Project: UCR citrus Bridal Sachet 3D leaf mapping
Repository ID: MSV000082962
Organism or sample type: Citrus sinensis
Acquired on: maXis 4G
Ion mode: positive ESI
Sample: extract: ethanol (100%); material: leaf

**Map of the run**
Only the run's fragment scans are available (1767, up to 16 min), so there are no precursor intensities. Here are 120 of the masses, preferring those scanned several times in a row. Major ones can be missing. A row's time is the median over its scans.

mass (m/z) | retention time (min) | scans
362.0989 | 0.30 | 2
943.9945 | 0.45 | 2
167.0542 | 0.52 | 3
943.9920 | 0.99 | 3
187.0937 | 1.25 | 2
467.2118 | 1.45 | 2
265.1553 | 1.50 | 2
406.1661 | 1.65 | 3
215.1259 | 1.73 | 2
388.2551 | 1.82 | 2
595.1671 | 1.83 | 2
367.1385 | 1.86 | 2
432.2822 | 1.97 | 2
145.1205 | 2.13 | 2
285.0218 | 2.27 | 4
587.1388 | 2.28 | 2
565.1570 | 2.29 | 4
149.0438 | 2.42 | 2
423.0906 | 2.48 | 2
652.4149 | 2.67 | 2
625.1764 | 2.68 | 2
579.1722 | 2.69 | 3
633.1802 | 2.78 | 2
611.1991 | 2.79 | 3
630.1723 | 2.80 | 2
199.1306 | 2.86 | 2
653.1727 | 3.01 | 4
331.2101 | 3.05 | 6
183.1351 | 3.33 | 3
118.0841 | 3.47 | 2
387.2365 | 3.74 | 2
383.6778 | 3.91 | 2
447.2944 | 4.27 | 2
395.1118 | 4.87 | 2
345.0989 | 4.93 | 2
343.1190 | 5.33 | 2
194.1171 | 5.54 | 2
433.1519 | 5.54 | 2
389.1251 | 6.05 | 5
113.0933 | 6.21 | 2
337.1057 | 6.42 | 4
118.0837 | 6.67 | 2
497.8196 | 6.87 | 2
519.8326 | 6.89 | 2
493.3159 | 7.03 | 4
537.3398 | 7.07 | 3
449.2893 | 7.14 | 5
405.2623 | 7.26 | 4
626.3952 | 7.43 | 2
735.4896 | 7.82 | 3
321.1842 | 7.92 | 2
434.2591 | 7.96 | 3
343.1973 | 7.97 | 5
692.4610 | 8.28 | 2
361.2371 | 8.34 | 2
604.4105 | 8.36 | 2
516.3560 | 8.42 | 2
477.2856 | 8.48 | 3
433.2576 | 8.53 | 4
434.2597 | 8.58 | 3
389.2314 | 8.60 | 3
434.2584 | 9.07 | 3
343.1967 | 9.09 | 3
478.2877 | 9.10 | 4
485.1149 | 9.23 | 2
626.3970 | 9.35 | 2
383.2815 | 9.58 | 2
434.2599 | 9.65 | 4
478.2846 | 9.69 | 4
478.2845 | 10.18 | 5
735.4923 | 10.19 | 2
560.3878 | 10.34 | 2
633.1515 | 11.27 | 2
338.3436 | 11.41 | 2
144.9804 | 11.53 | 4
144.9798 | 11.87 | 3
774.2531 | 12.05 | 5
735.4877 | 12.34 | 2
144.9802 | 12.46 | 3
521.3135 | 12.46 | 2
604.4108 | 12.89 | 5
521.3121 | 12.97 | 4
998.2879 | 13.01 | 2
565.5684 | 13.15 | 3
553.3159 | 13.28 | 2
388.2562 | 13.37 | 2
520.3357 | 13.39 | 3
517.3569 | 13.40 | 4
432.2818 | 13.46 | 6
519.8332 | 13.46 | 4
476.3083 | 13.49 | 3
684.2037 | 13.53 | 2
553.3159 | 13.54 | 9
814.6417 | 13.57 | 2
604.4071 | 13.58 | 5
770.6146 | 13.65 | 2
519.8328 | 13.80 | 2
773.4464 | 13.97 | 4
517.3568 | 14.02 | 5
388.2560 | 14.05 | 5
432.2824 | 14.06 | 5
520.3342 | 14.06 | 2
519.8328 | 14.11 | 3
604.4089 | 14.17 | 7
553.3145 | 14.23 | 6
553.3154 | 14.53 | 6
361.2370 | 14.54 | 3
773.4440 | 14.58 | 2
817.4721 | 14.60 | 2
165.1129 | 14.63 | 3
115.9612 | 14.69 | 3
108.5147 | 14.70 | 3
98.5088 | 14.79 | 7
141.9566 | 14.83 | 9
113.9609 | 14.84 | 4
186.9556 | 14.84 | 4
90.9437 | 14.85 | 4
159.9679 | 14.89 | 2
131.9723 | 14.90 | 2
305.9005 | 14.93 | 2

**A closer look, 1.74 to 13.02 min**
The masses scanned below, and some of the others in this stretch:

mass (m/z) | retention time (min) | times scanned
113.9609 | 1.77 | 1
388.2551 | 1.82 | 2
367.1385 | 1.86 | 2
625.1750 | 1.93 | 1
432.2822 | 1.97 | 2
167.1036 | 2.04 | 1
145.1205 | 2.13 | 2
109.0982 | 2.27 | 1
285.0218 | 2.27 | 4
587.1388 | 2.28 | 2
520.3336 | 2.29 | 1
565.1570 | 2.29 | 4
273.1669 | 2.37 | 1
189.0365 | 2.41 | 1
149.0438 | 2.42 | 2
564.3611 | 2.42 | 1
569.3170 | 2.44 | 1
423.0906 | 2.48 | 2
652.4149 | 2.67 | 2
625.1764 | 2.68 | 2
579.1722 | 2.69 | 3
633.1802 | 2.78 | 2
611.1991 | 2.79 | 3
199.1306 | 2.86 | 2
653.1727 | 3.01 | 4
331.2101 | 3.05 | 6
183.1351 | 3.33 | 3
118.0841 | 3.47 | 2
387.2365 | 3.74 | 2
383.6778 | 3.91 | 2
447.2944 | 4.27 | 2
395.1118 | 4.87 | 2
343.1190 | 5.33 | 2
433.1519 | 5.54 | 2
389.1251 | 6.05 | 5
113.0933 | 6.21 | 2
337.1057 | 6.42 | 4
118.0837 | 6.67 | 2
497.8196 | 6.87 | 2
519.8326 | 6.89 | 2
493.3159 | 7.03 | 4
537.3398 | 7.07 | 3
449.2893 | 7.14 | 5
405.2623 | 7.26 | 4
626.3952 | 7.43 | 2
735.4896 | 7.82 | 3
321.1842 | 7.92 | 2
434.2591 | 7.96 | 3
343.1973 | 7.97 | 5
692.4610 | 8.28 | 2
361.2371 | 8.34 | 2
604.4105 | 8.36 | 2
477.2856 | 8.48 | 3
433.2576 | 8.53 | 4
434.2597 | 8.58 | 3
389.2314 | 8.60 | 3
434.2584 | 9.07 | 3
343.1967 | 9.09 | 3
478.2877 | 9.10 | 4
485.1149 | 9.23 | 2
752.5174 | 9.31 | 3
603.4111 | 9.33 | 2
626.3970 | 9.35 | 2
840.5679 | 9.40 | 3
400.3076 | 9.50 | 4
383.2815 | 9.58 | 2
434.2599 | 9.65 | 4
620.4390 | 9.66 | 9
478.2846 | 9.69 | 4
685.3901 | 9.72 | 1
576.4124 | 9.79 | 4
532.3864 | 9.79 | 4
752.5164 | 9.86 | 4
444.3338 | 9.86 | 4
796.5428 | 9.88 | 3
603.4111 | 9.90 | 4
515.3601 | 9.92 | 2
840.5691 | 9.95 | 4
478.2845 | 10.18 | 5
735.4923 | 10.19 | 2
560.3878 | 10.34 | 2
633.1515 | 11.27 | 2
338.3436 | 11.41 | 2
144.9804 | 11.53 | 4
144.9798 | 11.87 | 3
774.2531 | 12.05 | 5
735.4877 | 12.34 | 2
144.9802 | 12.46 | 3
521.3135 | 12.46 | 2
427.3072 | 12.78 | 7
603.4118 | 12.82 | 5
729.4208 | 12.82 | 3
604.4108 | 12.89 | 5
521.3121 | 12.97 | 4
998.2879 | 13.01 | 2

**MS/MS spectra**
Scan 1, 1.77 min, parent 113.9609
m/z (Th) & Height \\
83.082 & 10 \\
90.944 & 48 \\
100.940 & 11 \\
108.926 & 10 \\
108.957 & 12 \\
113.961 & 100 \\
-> Reads as inorganic or metal-containing ion.

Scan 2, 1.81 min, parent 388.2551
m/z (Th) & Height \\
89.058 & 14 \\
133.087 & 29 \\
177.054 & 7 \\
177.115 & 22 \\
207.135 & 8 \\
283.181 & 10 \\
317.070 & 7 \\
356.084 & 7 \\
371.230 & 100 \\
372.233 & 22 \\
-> The ion is C16H38NO9+. A better scan would help confirm this.
Annotated peaks: 371.230 = C16H35O9+; 207.135 = C13H19O2+; 177.054 = C10H9O3+; 89.058 = C4H9O2+

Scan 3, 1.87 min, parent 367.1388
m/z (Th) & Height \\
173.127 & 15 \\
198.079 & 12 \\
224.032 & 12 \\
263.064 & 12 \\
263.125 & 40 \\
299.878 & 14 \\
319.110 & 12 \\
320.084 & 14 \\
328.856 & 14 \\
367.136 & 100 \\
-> Tentative composition C16H24NaO8+. A better scan would help confirm this.

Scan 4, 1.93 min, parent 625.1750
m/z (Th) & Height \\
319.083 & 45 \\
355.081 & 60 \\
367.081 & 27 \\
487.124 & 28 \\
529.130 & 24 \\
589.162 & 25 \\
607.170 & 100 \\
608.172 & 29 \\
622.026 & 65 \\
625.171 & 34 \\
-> Tentative composition C28H33O16+.

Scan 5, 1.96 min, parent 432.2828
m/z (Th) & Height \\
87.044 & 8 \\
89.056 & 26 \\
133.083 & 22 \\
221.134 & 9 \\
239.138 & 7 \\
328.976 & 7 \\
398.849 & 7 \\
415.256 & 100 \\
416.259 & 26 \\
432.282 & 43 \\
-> [M+NH4]+ of C18H38O10, probably Nonaethylene glycol, OCCOCCOCCOCCOCCOCCOCCOCCOCCO. A better scan would help confirm this.
Structure candidates for C18H38O10 [M+NH4]+, most likely first: Nonaethylene glycol, OCCOCCOCCOCCOCCOCCOCCOCCOCCO, p=81%; something else, p=19%
Annotated peaks: 432.282 = precursor; 415.256 = C18H39O10+; 87.044 = C4H7O2+

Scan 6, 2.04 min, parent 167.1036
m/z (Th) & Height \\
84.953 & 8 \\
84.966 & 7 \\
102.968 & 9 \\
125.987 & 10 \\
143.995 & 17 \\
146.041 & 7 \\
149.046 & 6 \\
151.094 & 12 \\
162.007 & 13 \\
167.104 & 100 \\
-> Tentative composition C6H11N6+. A better scan would help confirm this.

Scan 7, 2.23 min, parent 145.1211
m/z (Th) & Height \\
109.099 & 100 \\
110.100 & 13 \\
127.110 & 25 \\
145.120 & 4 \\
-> C8H17O2+; most likely C8H16O2 as [M+H]+. No structure assigned. A better scan would help confirm this.
Annotated peaks: 127.110 = C8H15O+; 109.099 = C8H13+

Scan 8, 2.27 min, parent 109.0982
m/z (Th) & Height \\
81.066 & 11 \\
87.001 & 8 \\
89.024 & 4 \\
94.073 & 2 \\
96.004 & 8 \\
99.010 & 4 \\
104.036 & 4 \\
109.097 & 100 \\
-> Tentatively Hexane, CCCCCC (C6H14, [M+Na]+).

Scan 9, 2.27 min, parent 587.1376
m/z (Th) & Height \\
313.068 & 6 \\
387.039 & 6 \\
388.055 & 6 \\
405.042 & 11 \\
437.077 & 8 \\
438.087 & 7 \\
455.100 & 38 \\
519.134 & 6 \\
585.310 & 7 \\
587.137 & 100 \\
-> Tentative composition C26H28NaO14+.
Structure candidates for C26H28O14 [M+Na]+, most likely first: O=c1cc(-c2ccc(O)cc2)oc2c(C3OC(CO)C(O)C(O)C3OC3OC(CO)C(O)C3O)c(O)cc(O)c12, p=14%; something else, p=86%
Annotated peaks: 587.137 = precursor; 455.100 = C23H19O10+

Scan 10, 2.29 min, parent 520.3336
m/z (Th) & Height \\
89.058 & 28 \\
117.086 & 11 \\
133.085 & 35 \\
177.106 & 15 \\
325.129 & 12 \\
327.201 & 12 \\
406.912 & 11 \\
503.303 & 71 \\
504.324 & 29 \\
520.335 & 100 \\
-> Tentative composition C22H50NO12+. A better scan would help confirm this.

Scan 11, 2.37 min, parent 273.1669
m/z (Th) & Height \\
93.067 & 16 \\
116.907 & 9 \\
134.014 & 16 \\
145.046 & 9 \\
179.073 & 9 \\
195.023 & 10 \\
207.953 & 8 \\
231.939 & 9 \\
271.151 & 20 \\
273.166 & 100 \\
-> The ion is C12H26NaO5+. This ion alone may not settle the call.

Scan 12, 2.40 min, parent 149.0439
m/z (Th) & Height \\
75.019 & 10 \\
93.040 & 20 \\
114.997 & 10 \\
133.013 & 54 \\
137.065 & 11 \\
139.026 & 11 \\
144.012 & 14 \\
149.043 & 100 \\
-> Tentative composition C5H9O5+. A better scan would help confirm this.

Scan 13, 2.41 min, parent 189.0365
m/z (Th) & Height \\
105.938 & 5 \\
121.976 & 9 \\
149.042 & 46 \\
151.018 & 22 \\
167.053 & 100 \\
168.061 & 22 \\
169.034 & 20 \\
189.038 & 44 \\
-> Reads as siloxane background ion.

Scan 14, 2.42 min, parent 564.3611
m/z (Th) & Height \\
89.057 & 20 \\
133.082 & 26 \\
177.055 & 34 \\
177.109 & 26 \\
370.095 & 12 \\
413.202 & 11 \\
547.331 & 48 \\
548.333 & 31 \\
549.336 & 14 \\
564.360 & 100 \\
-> Tentative composition C24H54NO13+. A better scan would help confirm this.

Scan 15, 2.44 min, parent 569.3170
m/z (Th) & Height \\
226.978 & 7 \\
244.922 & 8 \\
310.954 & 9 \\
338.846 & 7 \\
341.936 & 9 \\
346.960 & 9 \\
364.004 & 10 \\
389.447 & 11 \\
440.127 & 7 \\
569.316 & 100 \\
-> Tentative composition C24H50NaO13+. This ion alone may not settle the call.

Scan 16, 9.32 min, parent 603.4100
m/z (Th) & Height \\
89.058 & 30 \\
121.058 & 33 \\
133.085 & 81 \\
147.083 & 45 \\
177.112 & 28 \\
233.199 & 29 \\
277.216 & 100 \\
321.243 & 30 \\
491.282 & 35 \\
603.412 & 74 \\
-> Tentative composition C32H59O10+. A better scan would help confirm this.
Structure candidates for C32H58O10 [M+H]+, most likely first: Igepal CA, CC(C)(C)CC(C)(C)c1ccc(OCCOCCOCCOCCOCCOCCOCCOCCOCCO)cc1, p=13%; CCCCCCCCc1ccc(OCCOCCOCCOCCOCCOCCOCCOCCOCCO)cc1, p=7%; CCCCCCCCCCc1ccc(OC(O)COCCOCCOCCOCCOCCOCCOCCO)cc1, p=3%; something else, p=77%
Annotated peaks: 603.412 = precursor; 491.282 = C24H43O10+; 321.243 = C20H33O3+; 277.216 = C18H29O2+; 89.058 = C4H9O2+

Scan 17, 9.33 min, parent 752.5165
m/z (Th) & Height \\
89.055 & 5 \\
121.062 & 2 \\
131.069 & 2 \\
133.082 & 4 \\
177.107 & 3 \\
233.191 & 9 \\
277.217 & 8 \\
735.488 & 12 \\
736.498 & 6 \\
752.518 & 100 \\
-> C38H74NO13+; most likely C38H70O13 as [M+NH4]+. No structure assigned.
Structure candidates for C38H70O13 [M+NH4]+, most likely first: CC(C)(C)CC(C)(C)c1ccc(OCCOCCOCCOCCOCCOCCOCCOCCOCCOCCOCCOCCO)cc1, p=51%; CCCCCCCCc1ccc(OCCOCCOCCOCCOCCOCCOCCOCCOCCOCCOCCOCCO)cc1, p=15%; something else, p=34%
Annotated peaks: 752.518 = precursor; 735.488 = C38H71O13+; 277.217 = C18H29O2+; 131.069 = C6H11O3+

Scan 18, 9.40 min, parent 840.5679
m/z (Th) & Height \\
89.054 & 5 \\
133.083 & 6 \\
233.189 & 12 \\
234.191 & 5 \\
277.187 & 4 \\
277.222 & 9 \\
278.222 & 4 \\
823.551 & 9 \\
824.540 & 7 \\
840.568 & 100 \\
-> Tentative composition C42H82NO15+. A better scan would help confirm this.

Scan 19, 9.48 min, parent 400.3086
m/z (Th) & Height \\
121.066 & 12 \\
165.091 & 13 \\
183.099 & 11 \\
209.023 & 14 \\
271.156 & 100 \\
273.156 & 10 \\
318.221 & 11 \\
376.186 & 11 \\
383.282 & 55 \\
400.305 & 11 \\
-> The ion is C22H42NO5+. A better scan would help confirm this.

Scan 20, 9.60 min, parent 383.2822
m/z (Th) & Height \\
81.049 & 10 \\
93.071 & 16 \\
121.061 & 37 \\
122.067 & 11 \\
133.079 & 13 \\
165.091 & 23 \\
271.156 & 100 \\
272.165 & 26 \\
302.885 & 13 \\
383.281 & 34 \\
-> The ion is C22H39O5+. A better scan would help confirm this.

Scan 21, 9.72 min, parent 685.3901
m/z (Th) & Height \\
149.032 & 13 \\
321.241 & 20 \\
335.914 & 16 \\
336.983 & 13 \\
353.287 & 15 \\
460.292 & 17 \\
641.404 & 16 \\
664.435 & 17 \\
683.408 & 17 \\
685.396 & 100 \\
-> The ion is C34H62KO11+. This ion alone may not settle the call.

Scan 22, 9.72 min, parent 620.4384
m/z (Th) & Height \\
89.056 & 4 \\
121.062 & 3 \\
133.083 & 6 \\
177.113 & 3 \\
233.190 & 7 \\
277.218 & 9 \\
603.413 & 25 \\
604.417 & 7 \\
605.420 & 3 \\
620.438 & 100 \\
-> Tentatively Igepal CA, CC(C)(C)CC(C)(C)c1ccc(OCCOCCOCCOCCOCCOCCOCCOCCOCCO)cc1 (C32H58O10, [M+NH4]+).
Structure candidates for C32H58O10 [M+NH4]+, most likely first: Igepal CA, CC(C)(C)CC(C)(C)c1ccc(OCCOCCOCCOCCOCCOCCOCCOCCOCCO)cc1, p=58%; CCCCCCCCc1ccc(OCCOCCOCCOCCOCCOCCOCCOCCOCCO)cc1, p=13%; something else, p=29%
Annotated peaks: 620.438 = precursor; 603.413 = C32H59O10+

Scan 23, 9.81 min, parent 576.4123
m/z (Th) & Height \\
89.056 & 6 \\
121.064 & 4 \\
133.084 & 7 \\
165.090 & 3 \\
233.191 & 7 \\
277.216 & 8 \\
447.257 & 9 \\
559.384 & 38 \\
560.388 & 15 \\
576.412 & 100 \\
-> [M+NH4]+ of C30H54O9, probably Anapoe-X-114, CC(C)(C)CC(C)(C)c1ccc(OCCOCCOCCOCCOCCOCCOCCOCCO)cc1. Class: Benzene and substituted derivatives.
Structure candidates for C30H54O9 [M+NH4]+, most likely first: Anapoe-X-114, CC(C)(C)CC(C)(C)c1ccc(OCCOCCOCCOCCOCCOCCOCCOCCO)cc1, p=74%; CCCCCCCCc1ccc(OCCOCCOCCOCCOCCOCCOCCOCCO)cc1, p=4%; something else, p=22%
Annotated peaks: 576.412 = precursor; 559.384 = C30H55O9+; 447.257 = C22H39O9+ (piece *c1ccc(OCCOCCOCCOCCOCCOCCOCCOCCO)cc1); 277.216 = C18H29O2+ (piece *CCOCCOc1ccc(C(C)(C)CC(C)(C)C)cc1); 165.090 = C10H13O2+

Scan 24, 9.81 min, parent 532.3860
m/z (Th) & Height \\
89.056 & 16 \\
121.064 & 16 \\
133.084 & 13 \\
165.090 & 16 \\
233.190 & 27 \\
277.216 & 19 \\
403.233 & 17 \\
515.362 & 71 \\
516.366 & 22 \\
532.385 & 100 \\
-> The ion is C28H54NO8+.

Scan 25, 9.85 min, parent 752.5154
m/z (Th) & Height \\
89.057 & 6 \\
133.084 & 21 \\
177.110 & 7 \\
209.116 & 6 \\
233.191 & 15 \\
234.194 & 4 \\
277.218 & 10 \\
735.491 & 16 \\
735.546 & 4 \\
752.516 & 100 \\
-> Tentative composition C38H74NO13+.
Structure candidates for C38H70O13 [M+NH4]+, most likely first: CC(C)(C)CC(C)(C)c1ccc(OCCOCCOCCOCCOCCOCCOCCOCCOCCOCCOCCOCCO)cc1, p=11%; CCCCCCCCc1ccc(OCCOCCOCCOCCOCCOCCOCCOCCOCCOCCOCCOCCO)cc1, p=7%; something else, p=82%
Annotated peaks: 752.516 = precursor; 735.491 = C38H71O13+; 209.116 = C12H17O3+

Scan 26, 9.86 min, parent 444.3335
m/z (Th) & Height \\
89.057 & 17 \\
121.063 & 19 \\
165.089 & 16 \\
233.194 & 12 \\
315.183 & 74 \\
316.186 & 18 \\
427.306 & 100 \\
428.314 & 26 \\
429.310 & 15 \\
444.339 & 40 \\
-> [M+NH4]+ of C24H42O6, probably CC(C)(C)CC(C)(C)c1ccc(OCCOCCOCCOCCOCCO)cc1.

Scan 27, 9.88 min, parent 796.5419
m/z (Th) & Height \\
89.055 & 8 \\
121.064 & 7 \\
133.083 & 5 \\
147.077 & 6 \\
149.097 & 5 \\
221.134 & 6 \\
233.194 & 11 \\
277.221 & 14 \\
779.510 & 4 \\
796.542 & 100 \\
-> Tentative composition C40H78NO14+.

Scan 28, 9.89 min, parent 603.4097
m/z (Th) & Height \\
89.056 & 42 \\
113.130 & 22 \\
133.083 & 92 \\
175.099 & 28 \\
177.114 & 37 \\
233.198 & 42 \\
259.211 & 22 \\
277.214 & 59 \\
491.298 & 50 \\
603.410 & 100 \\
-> Tentative composition C32H59O10+. A better scan would help confirm this. Some main peaks are unassigned, so the spectrum may be mixed.

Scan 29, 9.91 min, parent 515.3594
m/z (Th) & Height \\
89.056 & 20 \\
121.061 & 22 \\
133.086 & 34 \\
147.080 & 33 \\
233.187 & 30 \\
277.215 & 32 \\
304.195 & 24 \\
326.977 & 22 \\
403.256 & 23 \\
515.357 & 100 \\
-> Tentative composition C28H51O8+. A better scan would help confirm this. Some main peaks are unassigned, so the spectrum may be mixed.

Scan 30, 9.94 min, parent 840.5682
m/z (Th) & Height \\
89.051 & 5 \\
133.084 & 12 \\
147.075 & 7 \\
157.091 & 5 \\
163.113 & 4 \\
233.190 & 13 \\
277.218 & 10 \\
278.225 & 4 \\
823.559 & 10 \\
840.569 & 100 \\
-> Tentative composition C42H82NO15+. This spectrum alone may not be enough to confirm it.

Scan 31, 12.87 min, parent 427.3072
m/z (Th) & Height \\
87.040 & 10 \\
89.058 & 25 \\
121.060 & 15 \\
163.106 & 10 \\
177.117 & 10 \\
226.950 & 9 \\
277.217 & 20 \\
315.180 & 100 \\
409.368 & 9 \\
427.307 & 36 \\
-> Tentative composition C24H43O6+. This ion alone may not settle the call.
Annotated peaks: 427.307 = precursor; 315.180 = C16H27O6+; 277.217 = C18H29O2+

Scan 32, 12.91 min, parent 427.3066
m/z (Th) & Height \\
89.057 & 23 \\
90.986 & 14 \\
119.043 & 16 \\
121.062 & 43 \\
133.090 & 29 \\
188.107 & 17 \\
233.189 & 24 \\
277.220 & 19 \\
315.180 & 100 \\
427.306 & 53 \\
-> Tentative composition C24H43O6+. A better scan would help confirm this. Some main peaks are unassigned, so the spectrum may be mixed.

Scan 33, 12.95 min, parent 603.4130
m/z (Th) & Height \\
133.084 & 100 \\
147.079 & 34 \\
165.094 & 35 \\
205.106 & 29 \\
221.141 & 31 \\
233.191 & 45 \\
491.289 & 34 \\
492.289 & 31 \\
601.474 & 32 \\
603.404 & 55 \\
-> Tentative composition C32H59O10+. A better scan would help confirm this. Some main peaks are unassigned, so the spectrum may be mixed.

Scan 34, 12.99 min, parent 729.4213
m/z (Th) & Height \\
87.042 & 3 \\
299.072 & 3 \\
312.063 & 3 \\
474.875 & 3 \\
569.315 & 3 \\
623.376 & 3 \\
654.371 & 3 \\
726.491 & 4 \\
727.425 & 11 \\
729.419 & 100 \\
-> Tentative composition C39H62NaO11+. A better scan would help confirm this.

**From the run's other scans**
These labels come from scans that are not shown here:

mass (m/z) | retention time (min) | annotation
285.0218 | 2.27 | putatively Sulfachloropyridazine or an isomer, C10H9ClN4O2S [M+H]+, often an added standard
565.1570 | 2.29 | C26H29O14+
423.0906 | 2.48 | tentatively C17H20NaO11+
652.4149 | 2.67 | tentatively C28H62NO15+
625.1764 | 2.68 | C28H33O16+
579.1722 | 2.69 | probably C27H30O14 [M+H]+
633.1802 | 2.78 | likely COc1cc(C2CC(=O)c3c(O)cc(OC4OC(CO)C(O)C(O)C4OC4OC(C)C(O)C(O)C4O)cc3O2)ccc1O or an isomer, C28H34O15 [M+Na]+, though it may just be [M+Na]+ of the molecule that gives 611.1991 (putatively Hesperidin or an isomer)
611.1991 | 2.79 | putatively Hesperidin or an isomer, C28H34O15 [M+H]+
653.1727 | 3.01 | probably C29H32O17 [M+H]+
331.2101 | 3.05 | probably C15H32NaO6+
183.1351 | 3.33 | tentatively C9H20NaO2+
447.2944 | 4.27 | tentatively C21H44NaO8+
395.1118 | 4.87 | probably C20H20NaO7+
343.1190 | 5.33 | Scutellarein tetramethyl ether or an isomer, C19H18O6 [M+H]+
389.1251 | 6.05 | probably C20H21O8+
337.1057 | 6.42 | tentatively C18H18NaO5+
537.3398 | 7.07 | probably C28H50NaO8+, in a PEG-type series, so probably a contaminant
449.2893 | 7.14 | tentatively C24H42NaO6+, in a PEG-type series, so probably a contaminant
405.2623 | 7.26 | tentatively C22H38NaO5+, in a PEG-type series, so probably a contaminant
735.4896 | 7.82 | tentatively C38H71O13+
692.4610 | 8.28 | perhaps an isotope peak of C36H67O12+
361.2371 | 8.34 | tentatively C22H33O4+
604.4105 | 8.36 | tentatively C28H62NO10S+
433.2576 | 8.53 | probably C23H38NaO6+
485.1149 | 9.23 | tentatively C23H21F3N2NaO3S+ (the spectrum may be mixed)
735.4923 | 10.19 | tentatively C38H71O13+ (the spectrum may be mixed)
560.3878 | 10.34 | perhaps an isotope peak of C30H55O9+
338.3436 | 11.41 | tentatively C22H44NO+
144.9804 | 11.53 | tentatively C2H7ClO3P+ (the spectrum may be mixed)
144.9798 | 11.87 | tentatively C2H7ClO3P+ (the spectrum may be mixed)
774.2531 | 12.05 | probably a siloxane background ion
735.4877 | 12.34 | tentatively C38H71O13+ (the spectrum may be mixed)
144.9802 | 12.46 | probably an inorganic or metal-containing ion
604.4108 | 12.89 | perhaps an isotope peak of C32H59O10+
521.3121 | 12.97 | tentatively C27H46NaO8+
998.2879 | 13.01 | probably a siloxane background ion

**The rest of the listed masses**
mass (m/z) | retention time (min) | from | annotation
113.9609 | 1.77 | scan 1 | probably an inorganic or metal-containing ion
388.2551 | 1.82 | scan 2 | probably C16H38NO9+
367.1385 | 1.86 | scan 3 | tentatively C16H24NaO8+
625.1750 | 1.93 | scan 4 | tentatively C28H33O16+
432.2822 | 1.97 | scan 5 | likely Nonaethylene glycol, C18H38O10 [M+NH4]+, usually a lab contaminant
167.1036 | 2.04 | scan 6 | tentatively C6H11N6+
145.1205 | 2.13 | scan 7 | probably C8H16O2 [M+H]+
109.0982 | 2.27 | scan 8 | tentatively Hexane, C6H14 [M+Na]+
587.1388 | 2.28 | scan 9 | tentatively C26H28NaO14+
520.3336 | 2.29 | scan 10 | tentatively C22H50NO12+
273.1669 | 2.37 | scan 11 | probably C12H26NaO5+
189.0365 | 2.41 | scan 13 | probably a siloxane background ion
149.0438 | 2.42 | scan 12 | tentatively C5H9O5+
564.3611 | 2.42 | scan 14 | tentatively C24H54NO13+
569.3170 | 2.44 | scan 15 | tentatively C24H50NaO13+
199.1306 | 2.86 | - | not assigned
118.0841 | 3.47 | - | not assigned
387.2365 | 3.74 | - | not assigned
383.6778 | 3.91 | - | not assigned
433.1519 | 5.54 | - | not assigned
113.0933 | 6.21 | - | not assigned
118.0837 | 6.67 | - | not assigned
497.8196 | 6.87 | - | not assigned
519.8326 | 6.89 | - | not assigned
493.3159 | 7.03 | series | probably a PEG-type polymer or detergent, in a series with steps of C2H4O
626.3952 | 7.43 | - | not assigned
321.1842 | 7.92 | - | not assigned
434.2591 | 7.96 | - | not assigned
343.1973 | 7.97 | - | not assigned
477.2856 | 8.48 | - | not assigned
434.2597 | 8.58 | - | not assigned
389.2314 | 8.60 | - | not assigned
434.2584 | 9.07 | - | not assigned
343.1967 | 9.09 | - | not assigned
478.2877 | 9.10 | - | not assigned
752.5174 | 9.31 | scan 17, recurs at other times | probably C38H70O13 [M+NH4]+ (perhaps background, or a peak's tail)
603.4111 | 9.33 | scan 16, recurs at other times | tentatively C32H59O10+ (perhaps background, or a peak's tail)
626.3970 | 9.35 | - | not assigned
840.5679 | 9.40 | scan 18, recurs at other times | tentatively C42H82NO15+ (perhaps background, or a peak's tail)
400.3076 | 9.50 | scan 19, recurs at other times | probably C22H42NO5+ (perhaps background, or a peak's tail)
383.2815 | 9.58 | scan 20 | probably C22H39O5+
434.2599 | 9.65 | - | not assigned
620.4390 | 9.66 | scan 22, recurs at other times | tentatively Igepal CA, C32H58O10 [M+NH4]+, usually a lab contaminant (perhaps background, or a peak's tail)
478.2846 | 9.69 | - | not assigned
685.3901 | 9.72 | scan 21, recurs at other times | probably C34H62KO11+ (perhaps background, or a peak's tail)
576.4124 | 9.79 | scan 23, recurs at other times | likely Anapoe-X-114, C30H54O9 [M+NH4]+, usually a lab contaminant (perhaps background, or a peak's tail)
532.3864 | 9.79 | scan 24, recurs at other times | probably C28H54NO8+ (perhaps background, or a peak's tail)
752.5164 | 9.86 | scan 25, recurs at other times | tentatively C38H74NO13+ (perhaps background, or a peak's tail)
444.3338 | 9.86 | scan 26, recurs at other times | likely CC(C)(C)CC(C)(C)c1ccc(OCCOCCOCCOCCOCCO)cc1, C24H42O6 [M+NH4]+, usually a lab contaminant (perhaps background, or a peak's tail)
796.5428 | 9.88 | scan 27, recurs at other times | tentatively C40H78NO14+ (perhaps background, or a peak's tail)
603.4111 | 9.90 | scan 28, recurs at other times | tentatively C32H59O10+ (the spectrum may be mixed) (perhaps background, or a peak's tail)
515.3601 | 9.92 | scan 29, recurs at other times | tentatively C28H51O8+ (the spectrum may be mixed) (perhaps background, or a peak's tail)
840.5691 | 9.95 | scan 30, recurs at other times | tentatively C42H82NO15+ (perhaps background, or a peak's tail)
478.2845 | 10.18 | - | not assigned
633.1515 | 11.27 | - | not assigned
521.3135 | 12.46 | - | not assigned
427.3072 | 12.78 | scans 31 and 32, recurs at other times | tentatively C24H43O6+ (perhaps background, or a peak's tail)
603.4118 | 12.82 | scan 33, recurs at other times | tentatively C32H59O10+ (the spectrum may be mixed) (perhaps background, or a peak's tail)
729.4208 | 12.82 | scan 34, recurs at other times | tentatively C39H62NaO11+ (perhaps background, or a peak's tail)